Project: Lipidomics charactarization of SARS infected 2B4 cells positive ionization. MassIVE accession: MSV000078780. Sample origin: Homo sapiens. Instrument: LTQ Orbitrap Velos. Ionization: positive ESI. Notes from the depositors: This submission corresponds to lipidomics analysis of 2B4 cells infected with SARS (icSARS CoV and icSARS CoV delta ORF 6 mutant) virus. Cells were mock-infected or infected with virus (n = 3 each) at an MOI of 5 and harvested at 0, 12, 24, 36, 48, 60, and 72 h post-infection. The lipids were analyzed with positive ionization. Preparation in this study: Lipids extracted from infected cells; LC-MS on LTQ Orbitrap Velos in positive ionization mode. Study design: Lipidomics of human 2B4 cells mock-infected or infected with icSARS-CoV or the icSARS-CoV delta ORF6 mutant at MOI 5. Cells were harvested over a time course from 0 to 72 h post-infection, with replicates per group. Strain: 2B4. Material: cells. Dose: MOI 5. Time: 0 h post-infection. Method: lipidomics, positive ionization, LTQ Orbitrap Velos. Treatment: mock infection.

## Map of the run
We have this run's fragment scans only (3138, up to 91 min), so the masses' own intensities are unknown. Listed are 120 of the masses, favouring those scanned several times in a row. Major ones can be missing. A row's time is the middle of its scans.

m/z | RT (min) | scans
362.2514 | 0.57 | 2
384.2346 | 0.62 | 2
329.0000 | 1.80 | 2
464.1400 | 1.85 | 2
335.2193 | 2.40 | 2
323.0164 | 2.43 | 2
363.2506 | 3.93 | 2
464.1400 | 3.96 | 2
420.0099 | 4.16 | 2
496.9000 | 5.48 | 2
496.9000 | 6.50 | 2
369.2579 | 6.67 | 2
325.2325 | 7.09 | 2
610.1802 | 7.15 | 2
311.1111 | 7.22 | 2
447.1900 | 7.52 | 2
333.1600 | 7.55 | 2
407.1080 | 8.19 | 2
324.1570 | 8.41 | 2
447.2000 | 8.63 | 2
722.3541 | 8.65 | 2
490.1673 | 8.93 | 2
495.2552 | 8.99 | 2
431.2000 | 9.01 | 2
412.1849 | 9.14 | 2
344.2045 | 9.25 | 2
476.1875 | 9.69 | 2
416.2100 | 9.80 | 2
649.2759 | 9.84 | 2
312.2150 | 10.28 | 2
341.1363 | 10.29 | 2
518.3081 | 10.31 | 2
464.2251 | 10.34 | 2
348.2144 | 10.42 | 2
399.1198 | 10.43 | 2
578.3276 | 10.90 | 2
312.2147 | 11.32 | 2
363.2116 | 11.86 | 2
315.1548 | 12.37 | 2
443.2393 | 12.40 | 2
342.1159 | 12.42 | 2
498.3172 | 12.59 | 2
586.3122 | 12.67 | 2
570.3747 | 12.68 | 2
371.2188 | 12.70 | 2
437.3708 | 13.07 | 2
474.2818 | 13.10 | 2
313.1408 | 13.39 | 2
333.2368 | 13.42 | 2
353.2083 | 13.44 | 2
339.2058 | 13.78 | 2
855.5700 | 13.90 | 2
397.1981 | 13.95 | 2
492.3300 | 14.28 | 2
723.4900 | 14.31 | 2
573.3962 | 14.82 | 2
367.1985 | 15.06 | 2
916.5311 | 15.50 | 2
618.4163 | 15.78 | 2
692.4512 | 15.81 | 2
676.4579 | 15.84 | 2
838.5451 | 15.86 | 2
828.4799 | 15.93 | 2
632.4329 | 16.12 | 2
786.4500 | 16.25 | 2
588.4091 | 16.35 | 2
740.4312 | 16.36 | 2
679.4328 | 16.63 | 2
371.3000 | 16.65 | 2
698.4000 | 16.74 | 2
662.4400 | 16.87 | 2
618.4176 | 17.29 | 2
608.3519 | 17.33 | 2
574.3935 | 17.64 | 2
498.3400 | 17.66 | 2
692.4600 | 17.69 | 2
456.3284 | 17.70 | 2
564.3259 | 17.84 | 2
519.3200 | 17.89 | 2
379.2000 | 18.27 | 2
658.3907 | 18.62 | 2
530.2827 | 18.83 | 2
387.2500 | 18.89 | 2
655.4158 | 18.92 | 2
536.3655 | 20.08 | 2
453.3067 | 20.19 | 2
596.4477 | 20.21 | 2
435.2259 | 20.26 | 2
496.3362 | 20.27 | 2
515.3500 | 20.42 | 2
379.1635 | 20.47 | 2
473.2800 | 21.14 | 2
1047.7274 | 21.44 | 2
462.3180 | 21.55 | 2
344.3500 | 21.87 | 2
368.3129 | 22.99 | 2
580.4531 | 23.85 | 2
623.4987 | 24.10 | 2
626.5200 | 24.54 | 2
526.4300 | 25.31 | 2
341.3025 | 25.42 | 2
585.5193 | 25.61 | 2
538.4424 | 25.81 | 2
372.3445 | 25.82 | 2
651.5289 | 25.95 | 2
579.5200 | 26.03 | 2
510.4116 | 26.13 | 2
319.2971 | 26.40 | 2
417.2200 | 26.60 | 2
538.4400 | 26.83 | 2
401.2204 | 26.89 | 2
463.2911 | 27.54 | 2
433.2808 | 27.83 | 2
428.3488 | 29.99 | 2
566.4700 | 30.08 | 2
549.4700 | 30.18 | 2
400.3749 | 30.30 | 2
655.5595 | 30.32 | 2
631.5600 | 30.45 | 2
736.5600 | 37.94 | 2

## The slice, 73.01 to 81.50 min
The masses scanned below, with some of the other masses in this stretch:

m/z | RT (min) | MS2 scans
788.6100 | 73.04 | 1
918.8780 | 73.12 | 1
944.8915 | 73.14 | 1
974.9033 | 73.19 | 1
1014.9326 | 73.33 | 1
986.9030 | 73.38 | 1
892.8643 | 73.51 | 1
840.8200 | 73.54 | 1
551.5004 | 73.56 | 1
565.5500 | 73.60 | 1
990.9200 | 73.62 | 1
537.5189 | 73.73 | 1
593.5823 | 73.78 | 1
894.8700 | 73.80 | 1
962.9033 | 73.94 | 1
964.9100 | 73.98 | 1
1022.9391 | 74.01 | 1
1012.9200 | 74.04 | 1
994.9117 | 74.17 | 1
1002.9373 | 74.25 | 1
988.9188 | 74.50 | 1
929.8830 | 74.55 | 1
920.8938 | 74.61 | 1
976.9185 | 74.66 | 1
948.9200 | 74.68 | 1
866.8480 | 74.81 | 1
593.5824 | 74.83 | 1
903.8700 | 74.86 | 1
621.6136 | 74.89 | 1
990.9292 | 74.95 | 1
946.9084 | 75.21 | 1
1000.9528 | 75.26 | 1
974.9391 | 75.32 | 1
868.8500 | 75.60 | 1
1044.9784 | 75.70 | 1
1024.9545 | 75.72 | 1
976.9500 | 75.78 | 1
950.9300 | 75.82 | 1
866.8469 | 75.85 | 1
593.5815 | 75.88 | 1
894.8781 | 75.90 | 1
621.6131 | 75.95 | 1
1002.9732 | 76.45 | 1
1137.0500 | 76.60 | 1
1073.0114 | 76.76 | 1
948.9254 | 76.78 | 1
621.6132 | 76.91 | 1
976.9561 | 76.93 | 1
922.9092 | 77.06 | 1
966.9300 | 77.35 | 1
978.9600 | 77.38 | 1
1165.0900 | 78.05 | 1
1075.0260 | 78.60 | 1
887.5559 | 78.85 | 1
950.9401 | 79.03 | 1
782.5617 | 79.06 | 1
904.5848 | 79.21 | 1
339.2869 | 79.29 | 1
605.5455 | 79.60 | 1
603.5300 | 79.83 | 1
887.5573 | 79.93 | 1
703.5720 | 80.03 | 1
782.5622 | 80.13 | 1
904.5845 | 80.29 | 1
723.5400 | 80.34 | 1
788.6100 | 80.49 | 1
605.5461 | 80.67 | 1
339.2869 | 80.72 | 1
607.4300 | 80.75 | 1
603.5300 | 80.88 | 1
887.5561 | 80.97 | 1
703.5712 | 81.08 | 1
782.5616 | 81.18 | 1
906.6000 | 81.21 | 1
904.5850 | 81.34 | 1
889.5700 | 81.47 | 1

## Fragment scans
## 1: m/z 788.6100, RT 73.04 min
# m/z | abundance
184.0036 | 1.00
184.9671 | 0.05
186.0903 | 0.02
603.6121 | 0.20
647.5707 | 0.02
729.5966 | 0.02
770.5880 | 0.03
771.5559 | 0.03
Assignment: Ion formula probably C44H87NO8P+.

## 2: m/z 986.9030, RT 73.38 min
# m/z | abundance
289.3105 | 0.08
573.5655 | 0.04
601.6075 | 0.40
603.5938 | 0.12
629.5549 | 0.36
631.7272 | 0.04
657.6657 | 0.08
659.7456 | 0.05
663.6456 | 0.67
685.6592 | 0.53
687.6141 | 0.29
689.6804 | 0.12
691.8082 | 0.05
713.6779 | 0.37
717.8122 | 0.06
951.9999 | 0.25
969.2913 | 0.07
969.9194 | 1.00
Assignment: Ion formula probably C63H120NO6+.

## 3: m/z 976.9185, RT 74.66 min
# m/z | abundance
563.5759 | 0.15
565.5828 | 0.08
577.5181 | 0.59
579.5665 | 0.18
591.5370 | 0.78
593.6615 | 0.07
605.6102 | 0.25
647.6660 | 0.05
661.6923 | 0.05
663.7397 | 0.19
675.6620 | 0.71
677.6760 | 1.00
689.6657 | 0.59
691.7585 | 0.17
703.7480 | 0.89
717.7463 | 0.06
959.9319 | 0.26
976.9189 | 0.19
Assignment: The ion is C62H122NO6+. Likely class: Glycerolipids.
Annotated peaks: 976.9189: C62H122NO6+ precursor | 717.7463: C49H97O2+ | 677.6760: C45H89O3+ | 675.6620: C45H87O3+ | 647.6660: C44H87O2+ | 579.5665: C38H75O3+ | 577.5181: C37H69O4+

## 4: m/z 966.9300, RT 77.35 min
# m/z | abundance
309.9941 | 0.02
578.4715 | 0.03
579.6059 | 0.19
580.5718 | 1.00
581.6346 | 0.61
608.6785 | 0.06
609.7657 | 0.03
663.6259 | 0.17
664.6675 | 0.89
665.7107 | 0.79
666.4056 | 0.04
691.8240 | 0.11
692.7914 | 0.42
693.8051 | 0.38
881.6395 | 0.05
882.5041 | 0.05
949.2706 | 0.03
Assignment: Ion formula probably C61H122NO6+. What was isolated is the M+2 isotope of that ion.

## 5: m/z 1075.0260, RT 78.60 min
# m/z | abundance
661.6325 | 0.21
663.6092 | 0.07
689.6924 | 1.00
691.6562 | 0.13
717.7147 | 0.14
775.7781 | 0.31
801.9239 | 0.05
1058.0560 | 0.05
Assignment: Ion formula probably C69H136NO6+.

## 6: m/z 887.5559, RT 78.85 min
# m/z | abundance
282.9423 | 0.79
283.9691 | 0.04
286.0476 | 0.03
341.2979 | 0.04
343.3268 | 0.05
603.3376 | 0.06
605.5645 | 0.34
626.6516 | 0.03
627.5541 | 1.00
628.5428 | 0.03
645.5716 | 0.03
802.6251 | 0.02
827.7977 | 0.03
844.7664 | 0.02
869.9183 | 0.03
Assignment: Ion C45H85NaO13P+, likely [M+Na]+ of C45H85O13P; structure open. Likely class: Glycerophospholipids. A better scan would help confirm this.
Annotated peaks: 605.5645: C43H73O+

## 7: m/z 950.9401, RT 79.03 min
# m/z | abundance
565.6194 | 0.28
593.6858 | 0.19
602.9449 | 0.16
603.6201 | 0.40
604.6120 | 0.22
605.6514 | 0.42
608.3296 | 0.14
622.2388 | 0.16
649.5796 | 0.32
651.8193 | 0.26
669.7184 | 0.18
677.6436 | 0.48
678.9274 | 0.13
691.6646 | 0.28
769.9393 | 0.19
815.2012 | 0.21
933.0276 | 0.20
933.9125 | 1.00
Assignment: Ion formula probably C61H124NO5+.

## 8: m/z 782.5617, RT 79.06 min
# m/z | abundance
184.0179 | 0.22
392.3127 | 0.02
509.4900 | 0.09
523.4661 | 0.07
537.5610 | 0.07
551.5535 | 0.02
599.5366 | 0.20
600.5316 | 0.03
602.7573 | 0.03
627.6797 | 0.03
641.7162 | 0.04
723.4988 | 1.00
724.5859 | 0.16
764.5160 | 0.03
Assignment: The ion is C42H82NNaO8P+. A better scan would help confirm this.

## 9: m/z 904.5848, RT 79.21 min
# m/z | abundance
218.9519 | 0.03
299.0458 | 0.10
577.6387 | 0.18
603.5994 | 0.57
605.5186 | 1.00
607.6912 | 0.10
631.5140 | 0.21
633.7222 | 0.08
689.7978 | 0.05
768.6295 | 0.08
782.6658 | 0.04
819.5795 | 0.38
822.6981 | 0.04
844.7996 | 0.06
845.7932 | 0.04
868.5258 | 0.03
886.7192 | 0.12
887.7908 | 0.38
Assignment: Ion formula probably C47H87NO13P+.

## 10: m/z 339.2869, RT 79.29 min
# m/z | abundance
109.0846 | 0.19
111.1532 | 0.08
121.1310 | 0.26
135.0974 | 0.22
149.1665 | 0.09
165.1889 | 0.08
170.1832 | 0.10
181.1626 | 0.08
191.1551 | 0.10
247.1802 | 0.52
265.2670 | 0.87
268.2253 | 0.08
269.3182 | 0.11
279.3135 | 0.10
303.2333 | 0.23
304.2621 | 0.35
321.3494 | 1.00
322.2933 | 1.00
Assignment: The ion is C21H39O3+. A better scan would help confirm this. Some main peaks are unassigned, so the spectrum may be mixed.

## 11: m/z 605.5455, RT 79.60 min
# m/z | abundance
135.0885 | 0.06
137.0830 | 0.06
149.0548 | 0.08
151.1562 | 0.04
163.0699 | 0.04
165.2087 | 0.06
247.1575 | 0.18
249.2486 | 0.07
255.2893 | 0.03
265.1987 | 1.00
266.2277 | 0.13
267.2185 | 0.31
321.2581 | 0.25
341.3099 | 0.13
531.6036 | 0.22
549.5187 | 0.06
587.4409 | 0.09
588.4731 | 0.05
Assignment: Ion formula probably C39H73O4+. A better scan would help confirm this.

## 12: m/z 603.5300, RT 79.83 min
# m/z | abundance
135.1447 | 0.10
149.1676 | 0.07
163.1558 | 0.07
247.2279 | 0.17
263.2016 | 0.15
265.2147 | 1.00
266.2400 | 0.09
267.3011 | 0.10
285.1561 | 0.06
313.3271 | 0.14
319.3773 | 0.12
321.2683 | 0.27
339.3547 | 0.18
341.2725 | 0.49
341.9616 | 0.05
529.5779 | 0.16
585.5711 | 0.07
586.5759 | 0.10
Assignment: Ion formula probably C39H71O4+.

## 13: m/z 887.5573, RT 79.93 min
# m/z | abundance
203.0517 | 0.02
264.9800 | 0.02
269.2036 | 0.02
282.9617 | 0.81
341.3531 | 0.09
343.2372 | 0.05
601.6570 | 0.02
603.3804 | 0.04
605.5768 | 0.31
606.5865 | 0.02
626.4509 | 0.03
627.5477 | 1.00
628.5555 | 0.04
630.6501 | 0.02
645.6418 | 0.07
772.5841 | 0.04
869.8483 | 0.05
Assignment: A weak lead: PI 38:4, C47H83O13P, [M+H]+. A better scan would help confirm this.
Annotated peaks: 627.5477: C45H71O+ | 343.2372: C19H36O3P+

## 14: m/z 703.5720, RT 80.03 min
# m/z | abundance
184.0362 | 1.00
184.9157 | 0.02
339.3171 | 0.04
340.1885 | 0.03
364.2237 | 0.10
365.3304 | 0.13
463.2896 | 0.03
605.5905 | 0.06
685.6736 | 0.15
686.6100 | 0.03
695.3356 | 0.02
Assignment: Ranked ion formulas (unconfirmed): C39H80N2O6P+, score 0.10.

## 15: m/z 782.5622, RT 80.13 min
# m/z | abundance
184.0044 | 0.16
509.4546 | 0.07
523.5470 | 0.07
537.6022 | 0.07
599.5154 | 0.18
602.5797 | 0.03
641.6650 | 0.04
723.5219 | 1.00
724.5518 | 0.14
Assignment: Ion formula probably C44H81NO8P+. A better scan would help confirm this.

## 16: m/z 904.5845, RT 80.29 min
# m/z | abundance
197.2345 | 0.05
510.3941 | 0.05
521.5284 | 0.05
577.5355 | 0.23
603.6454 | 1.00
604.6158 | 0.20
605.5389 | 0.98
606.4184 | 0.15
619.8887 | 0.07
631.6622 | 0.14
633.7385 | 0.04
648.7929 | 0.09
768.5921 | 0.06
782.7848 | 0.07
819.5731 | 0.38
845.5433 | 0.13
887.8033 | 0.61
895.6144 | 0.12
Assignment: Ion formula probably C47H87NO13P+. A better scan would help confirm this.

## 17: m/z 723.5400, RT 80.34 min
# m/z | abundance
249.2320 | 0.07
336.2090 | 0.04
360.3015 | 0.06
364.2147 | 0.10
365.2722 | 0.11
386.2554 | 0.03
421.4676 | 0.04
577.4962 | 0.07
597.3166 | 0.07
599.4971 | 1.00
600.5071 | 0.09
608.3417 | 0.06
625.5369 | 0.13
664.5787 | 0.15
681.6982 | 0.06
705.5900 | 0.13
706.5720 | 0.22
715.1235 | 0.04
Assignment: Ranked ion formulas (unconfirmed): C39H81O7P2+, score 0.20.

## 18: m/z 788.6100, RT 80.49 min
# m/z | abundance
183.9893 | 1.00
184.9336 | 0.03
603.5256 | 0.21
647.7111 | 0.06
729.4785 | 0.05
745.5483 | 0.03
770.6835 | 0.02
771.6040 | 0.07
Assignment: Ion formula probably C44H87NO8P+. A better scan would help confirm this.

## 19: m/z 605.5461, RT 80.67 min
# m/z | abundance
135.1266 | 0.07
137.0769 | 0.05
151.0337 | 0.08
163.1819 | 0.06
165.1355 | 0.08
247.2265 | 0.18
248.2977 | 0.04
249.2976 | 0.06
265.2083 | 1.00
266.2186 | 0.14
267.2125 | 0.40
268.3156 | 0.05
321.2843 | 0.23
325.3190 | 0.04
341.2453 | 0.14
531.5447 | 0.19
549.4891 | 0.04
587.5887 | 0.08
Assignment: Ion formula probably C39H73O4+. A better scan would help confirm this.

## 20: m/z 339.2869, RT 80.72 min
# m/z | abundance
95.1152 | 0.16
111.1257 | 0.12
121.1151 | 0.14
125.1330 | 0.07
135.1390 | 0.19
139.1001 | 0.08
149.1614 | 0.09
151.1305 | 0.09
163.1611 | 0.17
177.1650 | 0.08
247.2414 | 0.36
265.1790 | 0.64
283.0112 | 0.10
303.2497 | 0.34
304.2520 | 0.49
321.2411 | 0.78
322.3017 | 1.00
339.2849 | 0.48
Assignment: Ion formula probably C21H39O3+. Some main peaks are unassigned, so the spectrum may be mixed.

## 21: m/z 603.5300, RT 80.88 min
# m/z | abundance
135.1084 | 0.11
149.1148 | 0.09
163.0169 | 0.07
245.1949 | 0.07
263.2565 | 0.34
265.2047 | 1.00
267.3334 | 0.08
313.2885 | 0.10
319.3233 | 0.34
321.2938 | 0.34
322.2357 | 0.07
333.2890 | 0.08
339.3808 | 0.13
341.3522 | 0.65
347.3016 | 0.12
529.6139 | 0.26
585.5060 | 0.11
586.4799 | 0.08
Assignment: The ion is C39H71O4+. A better scan would help confirm this. Some main peaks are unassigned, so the spectrum may be mixed.

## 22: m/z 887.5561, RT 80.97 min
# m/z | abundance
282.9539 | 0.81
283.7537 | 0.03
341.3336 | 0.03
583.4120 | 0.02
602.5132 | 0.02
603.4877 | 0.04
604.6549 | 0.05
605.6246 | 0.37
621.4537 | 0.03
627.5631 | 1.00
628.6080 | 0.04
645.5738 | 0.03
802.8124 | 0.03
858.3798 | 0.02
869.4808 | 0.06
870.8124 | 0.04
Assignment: Ion formula probably C47H84O13P+. A better scan would help confirm this.

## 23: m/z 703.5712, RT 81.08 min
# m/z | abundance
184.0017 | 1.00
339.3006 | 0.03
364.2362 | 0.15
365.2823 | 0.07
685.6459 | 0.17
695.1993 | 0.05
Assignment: Ranked ion formulas (unconfirmed): C46H75N2O3+, score 0.13.

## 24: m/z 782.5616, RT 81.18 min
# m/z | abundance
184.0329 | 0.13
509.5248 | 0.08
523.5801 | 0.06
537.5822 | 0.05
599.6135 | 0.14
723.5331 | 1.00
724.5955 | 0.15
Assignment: Ion formula probably C44H81NO8P+. A better scan would help confirm this.

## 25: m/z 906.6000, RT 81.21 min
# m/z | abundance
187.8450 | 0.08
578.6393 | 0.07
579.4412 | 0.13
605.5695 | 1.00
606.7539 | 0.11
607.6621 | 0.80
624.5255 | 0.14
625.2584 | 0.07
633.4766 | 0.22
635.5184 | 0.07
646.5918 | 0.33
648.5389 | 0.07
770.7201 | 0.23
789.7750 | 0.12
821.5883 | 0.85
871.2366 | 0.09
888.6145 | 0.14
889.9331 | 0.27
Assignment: Ion formula probably C47H89NO13P+.

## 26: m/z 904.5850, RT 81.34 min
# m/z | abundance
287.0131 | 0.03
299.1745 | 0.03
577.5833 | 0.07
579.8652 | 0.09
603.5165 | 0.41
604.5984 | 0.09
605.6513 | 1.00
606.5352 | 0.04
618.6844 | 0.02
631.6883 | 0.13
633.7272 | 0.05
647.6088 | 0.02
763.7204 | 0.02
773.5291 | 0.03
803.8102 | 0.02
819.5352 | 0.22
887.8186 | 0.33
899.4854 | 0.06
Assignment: Ion formula probably C47H87NO13P+.

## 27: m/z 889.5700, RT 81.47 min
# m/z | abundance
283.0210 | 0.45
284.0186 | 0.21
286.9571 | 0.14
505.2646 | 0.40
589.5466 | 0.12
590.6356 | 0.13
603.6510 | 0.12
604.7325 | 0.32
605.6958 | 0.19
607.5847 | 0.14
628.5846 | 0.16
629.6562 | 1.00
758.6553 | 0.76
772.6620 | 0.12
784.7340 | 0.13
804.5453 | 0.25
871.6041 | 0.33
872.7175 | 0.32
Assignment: Ion formula probably C45H87NaO13P+.

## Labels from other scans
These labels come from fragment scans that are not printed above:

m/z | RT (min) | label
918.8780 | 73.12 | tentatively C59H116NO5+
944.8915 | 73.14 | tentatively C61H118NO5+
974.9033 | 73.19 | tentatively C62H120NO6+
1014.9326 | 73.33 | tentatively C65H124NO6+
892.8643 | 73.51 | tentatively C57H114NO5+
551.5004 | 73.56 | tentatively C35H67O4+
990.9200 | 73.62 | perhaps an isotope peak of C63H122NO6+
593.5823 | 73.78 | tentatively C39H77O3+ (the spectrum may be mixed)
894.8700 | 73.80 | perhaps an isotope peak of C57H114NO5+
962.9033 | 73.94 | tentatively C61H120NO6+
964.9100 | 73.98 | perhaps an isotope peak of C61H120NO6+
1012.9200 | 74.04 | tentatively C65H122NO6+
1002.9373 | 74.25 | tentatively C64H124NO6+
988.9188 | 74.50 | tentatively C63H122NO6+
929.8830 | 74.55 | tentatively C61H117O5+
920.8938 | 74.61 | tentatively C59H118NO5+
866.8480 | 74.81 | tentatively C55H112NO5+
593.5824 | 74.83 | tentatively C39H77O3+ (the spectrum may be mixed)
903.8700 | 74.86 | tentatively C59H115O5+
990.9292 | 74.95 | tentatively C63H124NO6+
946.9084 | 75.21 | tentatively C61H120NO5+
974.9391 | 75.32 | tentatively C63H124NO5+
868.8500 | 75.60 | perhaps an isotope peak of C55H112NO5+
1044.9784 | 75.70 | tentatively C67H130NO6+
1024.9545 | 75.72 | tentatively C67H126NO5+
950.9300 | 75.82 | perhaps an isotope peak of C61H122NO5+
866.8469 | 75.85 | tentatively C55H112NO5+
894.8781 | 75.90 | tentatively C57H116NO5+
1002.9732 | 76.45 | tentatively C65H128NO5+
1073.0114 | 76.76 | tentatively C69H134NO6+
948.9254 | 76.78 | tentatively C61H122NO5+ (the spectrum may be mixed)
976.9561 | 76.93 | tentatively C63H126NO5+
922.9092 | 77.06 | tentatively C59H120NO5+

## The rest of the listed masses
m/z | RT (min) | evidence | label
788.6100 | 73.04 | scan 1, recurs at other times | tentatively C44H87NO8P+ (perhaps background, or a peak's tail)
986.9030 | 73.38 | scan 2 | tentatively C63H120NO6+
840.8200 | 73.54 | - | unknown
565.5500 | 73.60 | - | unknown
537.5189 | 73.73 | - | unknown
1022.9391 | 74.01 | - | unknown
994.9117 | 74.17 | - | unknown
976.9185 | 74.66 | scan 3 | C62H122NO6+
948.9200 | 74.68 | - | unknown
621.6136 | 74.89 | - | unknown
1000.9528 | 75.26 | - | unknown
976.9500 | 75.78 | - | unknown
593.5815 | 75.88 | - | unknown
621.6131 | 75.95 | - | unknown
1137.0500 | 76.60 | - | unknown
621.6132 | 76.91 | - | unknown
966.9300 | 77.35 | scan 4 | perhaps an isotope peak of C61H122NO6+
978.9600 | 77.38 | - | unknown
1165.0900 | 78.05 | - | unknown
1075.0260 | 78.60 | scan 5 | tentatively C69H136NO6+
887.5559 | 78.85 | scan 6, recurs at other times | probably C45H85O13P [M+Na]+ (perhaps background, or a peak's tail)
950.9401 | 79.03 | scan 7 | tentatively C61H124NO5+
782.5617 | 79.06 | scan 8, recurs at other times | probably C42H82NNaO8P+ (perhaps background, or a peak's tail)
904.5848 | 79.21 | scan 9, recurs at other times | tentatively C47H87NO13P+ (perhaps background, or a peak's tail)
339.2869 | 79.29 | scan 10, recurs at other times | probably C21H39O3+ (the spectrum may be mixed) (perhaps background, or a peak's tail)
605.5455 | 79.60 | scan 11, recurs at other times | tentatively C39H73O4+ (perhaps background, or a peak's tail)
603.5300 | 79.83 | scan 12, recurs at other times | tentatively C39H71O4+ (perhaps background, or a peak's tail)
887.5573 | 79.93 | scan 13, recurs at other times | tentatively PI 38:4, C47H83O13P [M+H]+ (perhaps background, or a peak's tail)
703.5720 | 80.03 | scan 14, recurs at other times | unknown (perhaps background, or a peak's tail)
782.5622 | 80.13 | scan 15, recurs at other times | tentatively C44H81NO8P+ (perhaps background, or a peak's tail)
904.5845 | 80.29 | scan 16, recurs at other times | tentatively C47H87NO13P+ (perhaps background, or a peak's tail)
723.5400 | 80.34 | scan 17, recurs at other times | unknown (perhaps background, or a peak's tail)
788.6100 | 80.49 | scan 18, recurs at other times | tentatively C44H87NO8P+ (perhaps background, or a peak's tail)
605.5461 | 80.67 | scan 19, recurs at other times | tentatively C39H73O4+ (perhaps background, or a peak's tail)
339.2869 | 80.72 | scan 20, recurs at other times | tentatively C21H39O3+ (the spectrum may be mixed) (perhaps background, or a peak's tail)
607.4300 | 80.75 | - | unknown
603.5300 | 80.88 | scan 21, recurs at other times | probably C39H71O4+ (the spectrum may be mixed) (perhaps background, or a peak's tail)
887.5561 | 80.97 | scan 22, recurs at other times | tentatively C47H84O13P+ (perhaps background, or a peak's tail)
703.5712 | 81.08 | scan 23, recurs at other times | unknown (perhaps background, or a peak's tail)
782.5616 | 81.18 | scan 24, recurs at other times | tentatively C44H81NO8P+ (perhaps background, or a peak's tail)
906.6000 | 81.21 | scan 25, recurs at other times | tentatively C47H89NO13P+ (perhaps background, or a peak's tail)
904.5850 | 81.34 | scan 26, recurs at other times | tentatively C47H87NO13P+ (perhaps background, or a peak's tail)
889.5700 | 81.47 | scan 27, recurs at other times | tentatively C45H87NaO13P+ (perhaps background, or a peak's tail)